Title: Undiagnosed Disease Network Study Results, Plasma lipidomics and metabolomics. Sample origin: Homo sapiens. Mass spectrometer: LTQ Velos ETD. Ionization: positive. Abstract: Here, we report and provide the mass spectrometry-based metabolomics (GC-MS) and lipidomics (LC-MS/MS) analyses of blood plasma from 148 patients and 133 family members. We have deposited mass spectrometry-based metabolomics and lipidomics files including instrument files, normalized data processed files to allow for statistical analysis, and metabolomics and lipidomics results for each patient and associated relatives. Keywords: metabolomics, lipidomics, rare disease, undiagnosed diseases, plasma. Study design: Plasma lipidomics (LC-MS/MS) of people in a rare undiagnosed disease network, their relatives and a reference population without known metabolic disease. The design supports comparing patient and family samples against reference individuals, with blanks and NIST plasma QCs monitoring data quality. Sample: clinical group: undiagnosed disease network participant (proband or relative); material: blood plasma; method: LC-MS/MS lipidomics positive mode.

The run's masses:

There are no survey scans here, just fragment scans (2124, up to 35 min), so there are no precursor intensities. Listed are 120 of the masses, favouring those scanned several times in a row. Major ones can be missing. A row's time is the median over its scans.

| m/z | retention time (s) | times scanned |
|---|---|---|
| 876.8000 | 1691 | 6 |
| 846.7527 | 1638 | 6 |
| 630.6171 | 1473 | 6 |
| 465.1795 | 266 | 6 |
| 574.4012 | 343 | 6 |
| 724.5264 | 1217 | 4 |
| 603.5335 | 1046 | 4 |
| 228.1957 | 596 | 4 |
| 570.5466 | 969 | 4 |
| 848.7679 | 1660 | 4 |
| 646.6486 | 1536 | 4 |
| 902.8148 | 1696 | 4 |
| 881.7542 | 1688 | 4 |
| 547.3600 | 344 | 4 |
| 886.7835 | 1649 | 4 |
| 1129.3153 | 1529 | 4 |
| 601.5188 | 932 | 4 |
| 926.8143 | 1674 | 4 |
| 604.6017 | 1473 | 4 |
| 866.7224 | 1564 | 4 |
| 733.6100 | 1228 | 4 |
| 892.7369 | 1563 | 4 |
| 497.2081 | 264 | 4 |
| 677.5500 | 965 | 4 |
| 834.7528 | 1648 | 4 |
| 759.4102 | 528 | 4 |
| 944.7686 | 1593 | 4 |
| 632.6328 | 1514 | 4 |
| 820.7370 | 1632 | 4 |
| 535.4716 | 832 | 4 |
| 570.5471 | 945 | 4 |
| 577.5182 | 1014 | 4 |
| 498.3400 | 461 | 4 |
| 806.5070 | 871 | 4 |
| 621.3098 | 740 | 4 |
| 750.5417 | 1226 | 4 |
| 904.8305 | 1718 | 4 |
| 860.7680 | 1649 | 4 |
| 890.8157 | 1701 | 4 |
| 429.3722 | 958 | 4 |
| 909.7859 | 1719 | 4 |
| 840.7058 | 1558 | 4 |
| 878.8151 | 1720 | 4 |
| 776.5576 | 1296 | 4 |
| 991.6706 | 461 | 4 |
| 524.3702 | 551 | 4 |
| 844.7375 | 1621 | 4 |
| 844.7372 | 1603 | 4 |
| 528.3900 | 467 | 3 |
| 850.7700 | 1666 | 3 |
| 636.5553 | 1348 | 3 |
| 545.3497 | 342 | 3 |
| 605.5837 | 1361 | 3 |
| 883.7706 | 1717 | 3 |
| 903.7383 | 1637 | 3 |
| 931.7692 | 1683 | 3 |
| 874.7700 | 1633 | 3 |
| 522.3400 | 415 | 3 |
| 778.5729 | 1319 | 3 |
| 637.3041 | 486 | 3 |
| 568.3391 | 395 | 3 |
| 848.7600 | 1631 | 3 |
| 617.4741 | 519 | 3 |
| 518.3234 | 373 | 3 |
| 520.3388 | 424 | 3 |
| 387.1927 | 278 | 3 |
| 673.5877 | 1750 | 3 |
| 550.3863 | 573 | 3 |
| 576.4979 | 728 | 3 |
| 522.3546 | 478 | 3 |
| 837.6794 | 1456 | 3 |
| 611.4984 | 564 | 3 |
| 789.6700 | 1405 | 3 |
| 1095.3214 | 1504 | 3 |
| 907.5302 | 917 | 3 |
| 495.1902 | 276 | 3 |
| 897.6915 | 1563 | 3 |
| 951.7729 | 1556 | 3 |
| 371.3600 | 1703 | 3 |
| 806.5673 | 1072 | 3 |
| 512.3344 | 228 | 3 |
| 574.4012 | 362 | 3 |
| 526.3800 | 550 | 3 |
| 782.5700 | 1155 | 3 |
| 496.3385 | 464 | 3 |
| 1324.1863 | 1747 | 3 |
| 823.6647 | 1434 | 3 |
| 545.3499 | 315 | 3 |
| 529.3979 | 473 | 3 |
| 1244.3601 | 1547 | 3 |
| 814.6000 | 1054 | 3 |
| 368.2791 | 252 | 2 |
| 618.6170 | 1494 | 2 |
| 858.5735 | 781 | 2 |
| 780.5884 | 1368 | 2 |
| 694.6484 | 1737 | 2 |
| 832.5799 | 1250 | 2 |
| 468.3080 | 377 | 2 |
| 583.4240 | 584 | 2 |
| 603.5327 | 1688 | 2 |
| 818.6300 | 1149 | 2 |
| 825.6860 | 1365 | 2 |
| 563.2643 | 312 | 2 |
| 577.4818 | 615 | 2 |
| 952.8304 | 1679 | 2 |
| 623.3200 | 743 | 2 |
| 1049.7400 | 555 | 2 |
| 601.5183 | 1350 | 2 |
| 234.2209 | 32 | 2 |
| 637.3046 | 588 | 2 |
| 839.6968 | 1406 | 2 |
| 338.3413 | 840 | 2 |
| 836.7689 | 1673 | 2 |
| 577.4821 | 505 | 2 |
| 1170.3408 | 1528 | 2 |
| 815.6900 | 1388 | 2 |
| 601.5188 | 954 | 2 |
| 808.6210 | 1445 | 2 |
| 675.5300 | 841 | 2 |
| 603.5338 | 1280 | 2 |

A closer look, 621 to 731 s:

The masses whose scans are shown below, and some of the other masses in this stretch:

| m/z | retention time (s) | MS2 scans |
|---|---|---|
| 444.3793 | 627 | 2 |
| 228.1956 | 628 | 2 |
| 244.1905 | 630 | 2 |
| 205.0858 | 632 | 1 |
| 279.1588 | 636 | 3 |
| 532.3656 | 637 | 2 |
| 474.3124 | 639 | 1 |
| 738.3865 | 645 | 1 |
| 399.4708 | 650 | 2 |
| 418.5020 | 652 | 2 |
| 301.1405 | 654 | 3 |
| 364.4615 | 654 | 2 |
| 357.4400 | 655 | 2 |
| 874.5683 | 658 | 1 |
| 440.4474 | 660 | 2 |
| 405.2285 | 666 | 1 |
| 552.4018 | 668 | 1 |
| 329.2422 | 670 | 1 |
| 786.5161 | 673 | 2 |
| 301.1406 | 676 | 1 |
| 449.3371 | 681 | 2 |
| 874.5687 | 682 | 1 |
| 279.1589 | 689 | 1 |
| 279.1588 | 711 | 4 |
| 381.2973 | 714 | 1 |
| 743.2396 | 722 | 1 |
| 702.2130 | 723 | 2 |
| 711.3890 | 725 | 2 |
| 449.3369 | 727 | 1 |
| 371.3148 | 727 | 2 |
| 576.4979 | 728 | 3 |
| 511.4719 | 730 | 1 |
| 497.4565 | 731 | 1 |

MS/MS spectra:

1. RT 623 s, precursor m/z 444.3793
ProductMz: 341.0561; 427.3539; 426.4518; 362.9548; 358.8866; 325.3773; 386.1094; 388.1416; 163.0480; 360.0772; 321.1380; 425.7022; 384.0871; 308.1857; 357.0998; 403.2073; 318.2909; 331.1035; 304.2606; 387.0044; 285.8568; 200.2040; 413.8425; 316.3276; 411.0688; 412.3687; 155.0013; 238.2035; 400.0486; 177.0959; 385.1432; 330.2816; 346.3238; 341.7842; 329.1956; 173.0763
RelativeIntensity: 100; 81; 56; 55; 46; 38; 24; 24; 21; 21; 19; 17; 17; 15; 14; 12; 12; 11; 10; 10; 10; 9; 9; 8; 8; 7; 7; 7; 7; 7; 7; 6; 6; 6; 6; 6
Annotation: Likely siloxane background ion. This scan alone may not settle the call.

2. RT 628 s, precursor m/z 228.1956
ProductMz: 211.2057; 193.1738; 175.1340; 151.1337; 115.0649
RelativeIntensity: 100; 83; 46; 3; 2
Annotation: Best ion formula, uncertain: C13H26NO2+. Some main peaks are unassigned, so the spectrum may be mixed.

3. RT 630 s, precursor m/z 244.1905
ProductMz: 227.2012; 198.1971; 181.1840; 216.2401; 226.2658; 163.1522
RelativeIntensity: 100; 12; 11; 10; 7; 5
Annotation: Ion formula C13H26NO3+; adduct and structure open. This scan alone may not settle the call. Some main peaks are unassigned, so the spectrum may be mixed.

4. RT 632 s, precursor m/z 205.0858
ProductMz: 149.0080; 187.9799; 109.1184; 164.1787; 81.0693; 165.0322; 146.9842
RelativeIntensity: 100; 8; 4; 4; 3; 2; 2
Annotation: Best ion formula, uncertain: C12H13O3+. This scan alone may not settle the call. Some main peaks are unassigned, so the spectrum may be mixed.

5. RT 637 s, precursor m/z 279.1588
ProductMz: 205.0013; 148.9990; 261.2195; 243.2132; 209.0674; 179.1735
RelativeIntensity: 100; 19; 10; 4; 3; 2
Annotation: Ion formula C16H23O4+; adduct and structure open. This scan alone may not settle the call. Some main peaks are unassigned, so the spectrum may be mixed.

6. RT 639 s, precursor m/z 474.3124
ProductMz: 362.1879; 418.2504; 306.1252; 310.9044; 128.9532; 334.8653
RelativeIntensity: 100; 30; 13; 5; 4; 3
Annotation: Best ion formula, uncertain: C28H45NO3P+. Class: Benzene and substituted derivatives.
Fragment ions: 418.2504: C24H37NO3P+ (loss of C4H8); 362.1879: C20H29NO3P+; 306.1252: C16H21NO3P+
Chance of each structure for C28H44NO3P [M+H]+: CC(C)(C)c1ccc(OP(N)(=O)Oc2ccc(C(C)(C)C)cc2C(C)(C)C)c(C(C)(C)C)c1 (in silico) 18%; not listed 82%

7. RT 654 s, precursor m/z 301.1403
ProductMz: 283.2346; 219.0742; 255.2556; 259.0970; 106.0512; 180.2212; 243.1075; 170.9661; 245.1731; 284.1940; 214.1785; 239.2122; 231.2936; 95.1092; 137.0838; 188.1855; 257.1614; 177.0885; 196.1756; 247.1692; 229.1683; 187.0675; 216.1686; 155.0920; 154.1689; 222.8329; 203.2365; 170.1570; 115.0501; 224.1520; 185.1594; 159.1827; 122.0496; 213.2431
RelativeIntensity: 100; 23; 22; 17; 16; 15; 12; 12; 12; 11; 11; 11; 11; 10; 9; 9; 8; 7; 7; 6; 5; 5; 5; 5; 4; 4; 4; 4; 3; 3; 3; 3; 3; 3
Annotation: Best ion formula, uncertain: C16H22NaO4+. This scan alone may not settle the call.

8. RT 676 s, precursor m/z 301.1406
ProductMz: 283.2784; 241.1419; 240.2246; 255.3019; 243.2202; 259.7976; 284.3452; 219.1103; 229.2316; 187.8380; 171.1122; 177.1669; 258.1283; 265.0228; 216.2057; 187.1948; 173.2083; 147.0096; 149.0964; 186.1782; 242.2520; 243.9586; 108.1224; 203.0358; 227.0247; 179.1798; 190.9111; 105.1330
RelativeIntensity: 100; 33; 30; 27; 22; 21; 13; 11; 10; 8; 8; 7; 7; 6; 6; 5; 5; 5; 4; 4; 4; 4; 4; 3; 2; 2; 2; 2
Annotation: Best ion formula, uncertain: C16H22NaO4+. This scan alone may not settle the call. Some main peaks are unassigned, so the spectrum may be mixed.

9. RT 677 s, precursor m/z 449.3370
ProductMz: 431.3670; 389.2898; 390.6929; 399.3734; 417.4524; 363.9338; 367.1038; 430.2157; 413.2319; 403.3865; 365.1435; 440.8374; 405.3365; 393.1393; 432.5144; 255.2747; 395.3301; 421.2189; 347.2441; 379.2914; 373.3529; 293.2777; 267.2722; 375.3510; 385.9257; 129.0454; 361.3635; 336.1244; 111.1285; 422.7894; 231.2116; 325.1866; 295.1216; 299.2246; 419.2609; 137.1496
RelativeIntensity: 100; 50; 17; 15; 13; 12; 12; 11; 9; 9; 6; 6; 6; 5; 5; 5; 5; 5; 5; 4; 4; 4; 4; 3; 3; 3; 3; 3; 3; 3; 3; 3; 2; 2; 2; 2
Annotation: Best ion formula, uncertain: C26H45N2O4+. This scan alone may not settle the call. Some main peaks are unassigned, so the spectrum may be mixed.

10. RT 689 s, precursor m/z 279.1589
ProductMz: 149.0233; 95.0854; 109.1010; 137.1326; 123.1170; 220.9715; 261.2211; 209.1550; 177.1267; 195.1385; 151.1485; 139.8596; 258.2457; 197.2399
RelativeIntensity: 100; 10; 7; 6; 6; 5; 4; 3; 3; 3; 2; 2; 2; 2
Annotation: Tentatively Dibutyl phthalate, CCCCOC(=O)c1ccccc1C(=O)OCCCC or a related isomer (C16H22O4, [M+H]+). Class: Benzene and substituted derivatives.
Fragment ions: 149.0233: C8H5O3+; 137.1326: C10H17+; 123.1170: C9H15+; 109.1010: C8H13+; 95.0854: C7H11+

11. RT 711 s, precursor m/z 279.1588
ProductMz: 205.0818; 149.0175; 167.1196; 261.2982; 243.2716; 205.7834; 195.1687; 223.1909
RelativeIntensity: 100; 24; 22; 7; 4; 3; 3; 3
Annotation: Best ion formula, uncertain: C16H23O4+. This scan alone may not settle the call. Some main peaks are unassigned, so the spectrum may be mixed.

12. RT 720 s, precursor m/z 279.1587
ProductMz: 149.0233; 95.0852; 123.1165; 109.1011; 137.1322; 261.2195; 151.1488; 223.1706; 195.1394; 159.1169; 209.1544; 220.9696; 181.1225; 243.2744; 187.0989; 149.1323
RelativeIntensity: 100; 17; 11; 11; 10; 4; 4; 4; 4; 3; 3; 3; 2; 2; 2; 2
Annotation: C16H23O4+; most likely C16H22O4 as [M+H]+. No structure assigned. Class: Benzene and substituted derivatives.
Fragment ions: 151.1488: C11H19+; 149.0233: C8H5O3+; 137.1322: C10H17+; 123.1165: C9H15+; 109.1011: C8H13+; 95.0852: C7H11+

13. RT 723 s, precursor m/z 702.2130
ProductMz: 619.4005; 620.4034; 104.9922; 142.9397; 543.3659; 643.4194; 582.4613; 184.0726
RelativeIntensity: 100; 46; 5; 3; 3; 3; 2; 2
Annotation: Likely siloxane background ion. This scan alone may not settle the call.

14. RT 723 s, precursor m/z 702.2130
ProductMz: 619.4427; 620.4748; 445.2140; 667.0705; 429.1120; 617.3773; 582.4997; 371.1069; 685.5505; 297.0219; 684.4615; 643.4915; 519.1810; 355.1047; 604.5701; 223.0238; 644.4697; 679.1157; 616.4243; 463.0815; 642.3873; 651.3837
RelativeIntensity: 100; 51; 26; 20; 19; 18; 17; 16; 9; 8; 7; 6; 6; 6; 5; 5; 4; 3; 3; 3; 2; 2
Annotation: Likely siloxane background ion. This scan alone may not settle the call.

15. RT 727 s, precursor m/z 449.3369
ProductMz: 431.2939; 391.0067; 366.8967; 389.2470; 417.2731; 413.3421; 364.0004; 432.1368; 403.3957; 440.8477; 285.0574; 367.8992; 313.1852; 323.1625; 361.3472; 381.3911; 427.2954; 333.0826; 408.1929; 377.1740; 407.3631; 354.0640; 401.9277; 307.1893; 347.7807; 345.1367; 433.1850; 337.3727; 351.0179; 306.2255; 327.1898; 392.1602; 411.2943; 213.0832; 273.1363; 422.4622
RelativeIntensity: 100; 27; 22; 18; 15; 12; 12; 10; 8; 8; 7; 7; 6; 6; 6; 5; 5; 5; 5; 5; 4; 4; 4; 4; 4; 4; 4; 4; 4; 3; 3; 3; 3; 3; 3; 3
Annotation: Best ion formula, uncertain: C26H45N2O4+. This scan alone may not settle the call. Some main peaks are unassigned, so the spectrum may be mixed.

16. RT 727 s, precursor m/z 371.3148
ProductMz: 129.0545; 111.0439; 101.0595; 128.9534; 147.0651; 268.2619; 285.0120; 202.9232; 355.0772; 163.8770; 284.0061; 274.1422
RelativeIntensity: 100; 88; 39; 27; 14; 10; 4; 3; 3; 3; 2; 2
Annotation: Likely Di(2-ethylhexyl) adipate, CCCCC(CC)COC(=O)CCCCC(=O)OCC(CC)CCCC (C22H42O4, [M+H]+). Class: Fatty Acyls.
Fragment ions: 147.0651: C6H11O4+; 129.0545: C6H9O3+; 111.0439: C6H7O2+; 101.0595: C5H9O2+
Chance of each structure for C22H42O4 [M+H]+: Di(2-ethylhexyl) adipate, CCCCC(CC)COC(=O)CCCCC(=O)OCC(CC)CCCC 75%; Dioctyl adipate, CCCCCCCCOC(=O)CCCCC(=O)OCCCCCCCC 7%; not listed 18%

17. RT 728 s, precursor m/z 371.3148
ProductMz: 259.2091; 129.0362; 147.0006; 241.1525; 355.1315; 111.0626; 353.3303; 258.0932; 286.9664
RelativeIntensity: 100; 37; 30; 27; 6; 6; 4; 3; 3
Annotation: Ion formula C22H43O4+; adduct and structure open. This scan alone may not settle the call. Some main peaks are unassigned, so the spectrum may be mixed.

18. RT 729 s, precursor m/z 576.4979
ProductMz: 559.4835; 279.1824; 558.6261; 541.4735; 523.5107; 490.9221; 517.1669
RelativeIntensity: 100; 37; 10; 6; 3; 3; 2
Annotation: Ion formula C36H66NO4+; adduct and structure open. This scan alone may not settle the call. Some main peaks are unassigned, so the spectrum may be mixed.

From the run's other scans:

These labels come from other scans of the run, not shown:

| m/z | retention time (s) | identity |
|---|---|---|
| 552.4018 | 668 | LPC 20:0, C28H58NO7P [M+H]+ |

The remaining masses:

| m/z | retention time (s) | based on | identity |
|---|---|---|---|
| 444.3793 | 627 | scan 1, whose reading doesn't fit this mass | no label |
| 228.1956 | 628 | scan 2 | tentatively C13H26NO2+ (the spectrum may be mixed) |
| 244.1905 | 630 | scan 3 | probably C13H26NO3+ (the spectrum may be mixed) |
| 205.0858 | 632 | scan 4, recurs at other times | tentatively C12H13O3+ (the spectrum may be mixed) (perhaps background, or a peak's tail) |
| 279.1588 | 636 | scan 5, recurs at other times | probably C16H23O4+ (the spectrum may be mixed) (perhaps background, or a peak's tail) |
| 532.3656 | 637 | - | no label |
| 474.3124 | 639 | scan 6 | tentatively C28H45NO3P+ |
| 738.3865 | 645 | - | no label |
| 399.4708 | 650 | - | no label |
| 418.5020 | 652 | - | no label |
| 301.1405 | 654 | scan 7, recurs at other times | tentatively C16H22NaO4+ (perhaps background, or a peak's tail) |
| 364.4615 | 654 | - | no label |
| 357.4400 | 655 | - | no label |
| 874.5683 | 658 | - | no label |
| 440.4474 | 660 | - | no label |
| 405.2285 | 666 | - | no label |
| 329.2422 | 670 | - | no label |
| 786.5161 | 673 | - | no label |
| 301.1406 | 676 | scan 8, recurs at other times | tentatively C16H22NaO4+ (the spectrum may be mixed) (perhaps background, or a peak's tail) |
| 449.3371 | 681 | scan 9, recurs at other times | tentatively C26H45N2O4+ (the spectrum may be mixed) (perhaps background, or a peak's tail) |
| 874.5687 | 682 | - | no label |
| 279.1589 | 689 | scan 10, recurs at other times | tentatively Dibutyl phthalate or an isomer, C16H22O4 [M+H]+, usually a lab contaminant (perhaps background, or a peak's tail) |
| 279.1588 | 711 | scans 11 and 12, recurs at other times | probably C16H22O4 [M+H]+ (perhaps background, or a peak's tail) |
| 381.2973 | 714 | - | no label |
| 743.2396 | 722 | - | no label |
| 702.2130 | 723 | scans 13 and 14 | probably a siloxane background ion |
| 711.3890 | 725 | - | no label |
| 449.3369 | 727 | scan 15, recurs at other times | tentatively C26H45N2O4+ (the spectrum may be mixed) (perhaps background, or a peak's tail) |
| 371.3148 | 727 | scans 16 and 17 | likely Di(2-ethylhexyl) adipate, C22H42O4 [M+H]+, usually a lab contaminant |
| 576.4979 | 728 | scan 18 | probably C36H66NO4+ (the spectrum may be mixed) |
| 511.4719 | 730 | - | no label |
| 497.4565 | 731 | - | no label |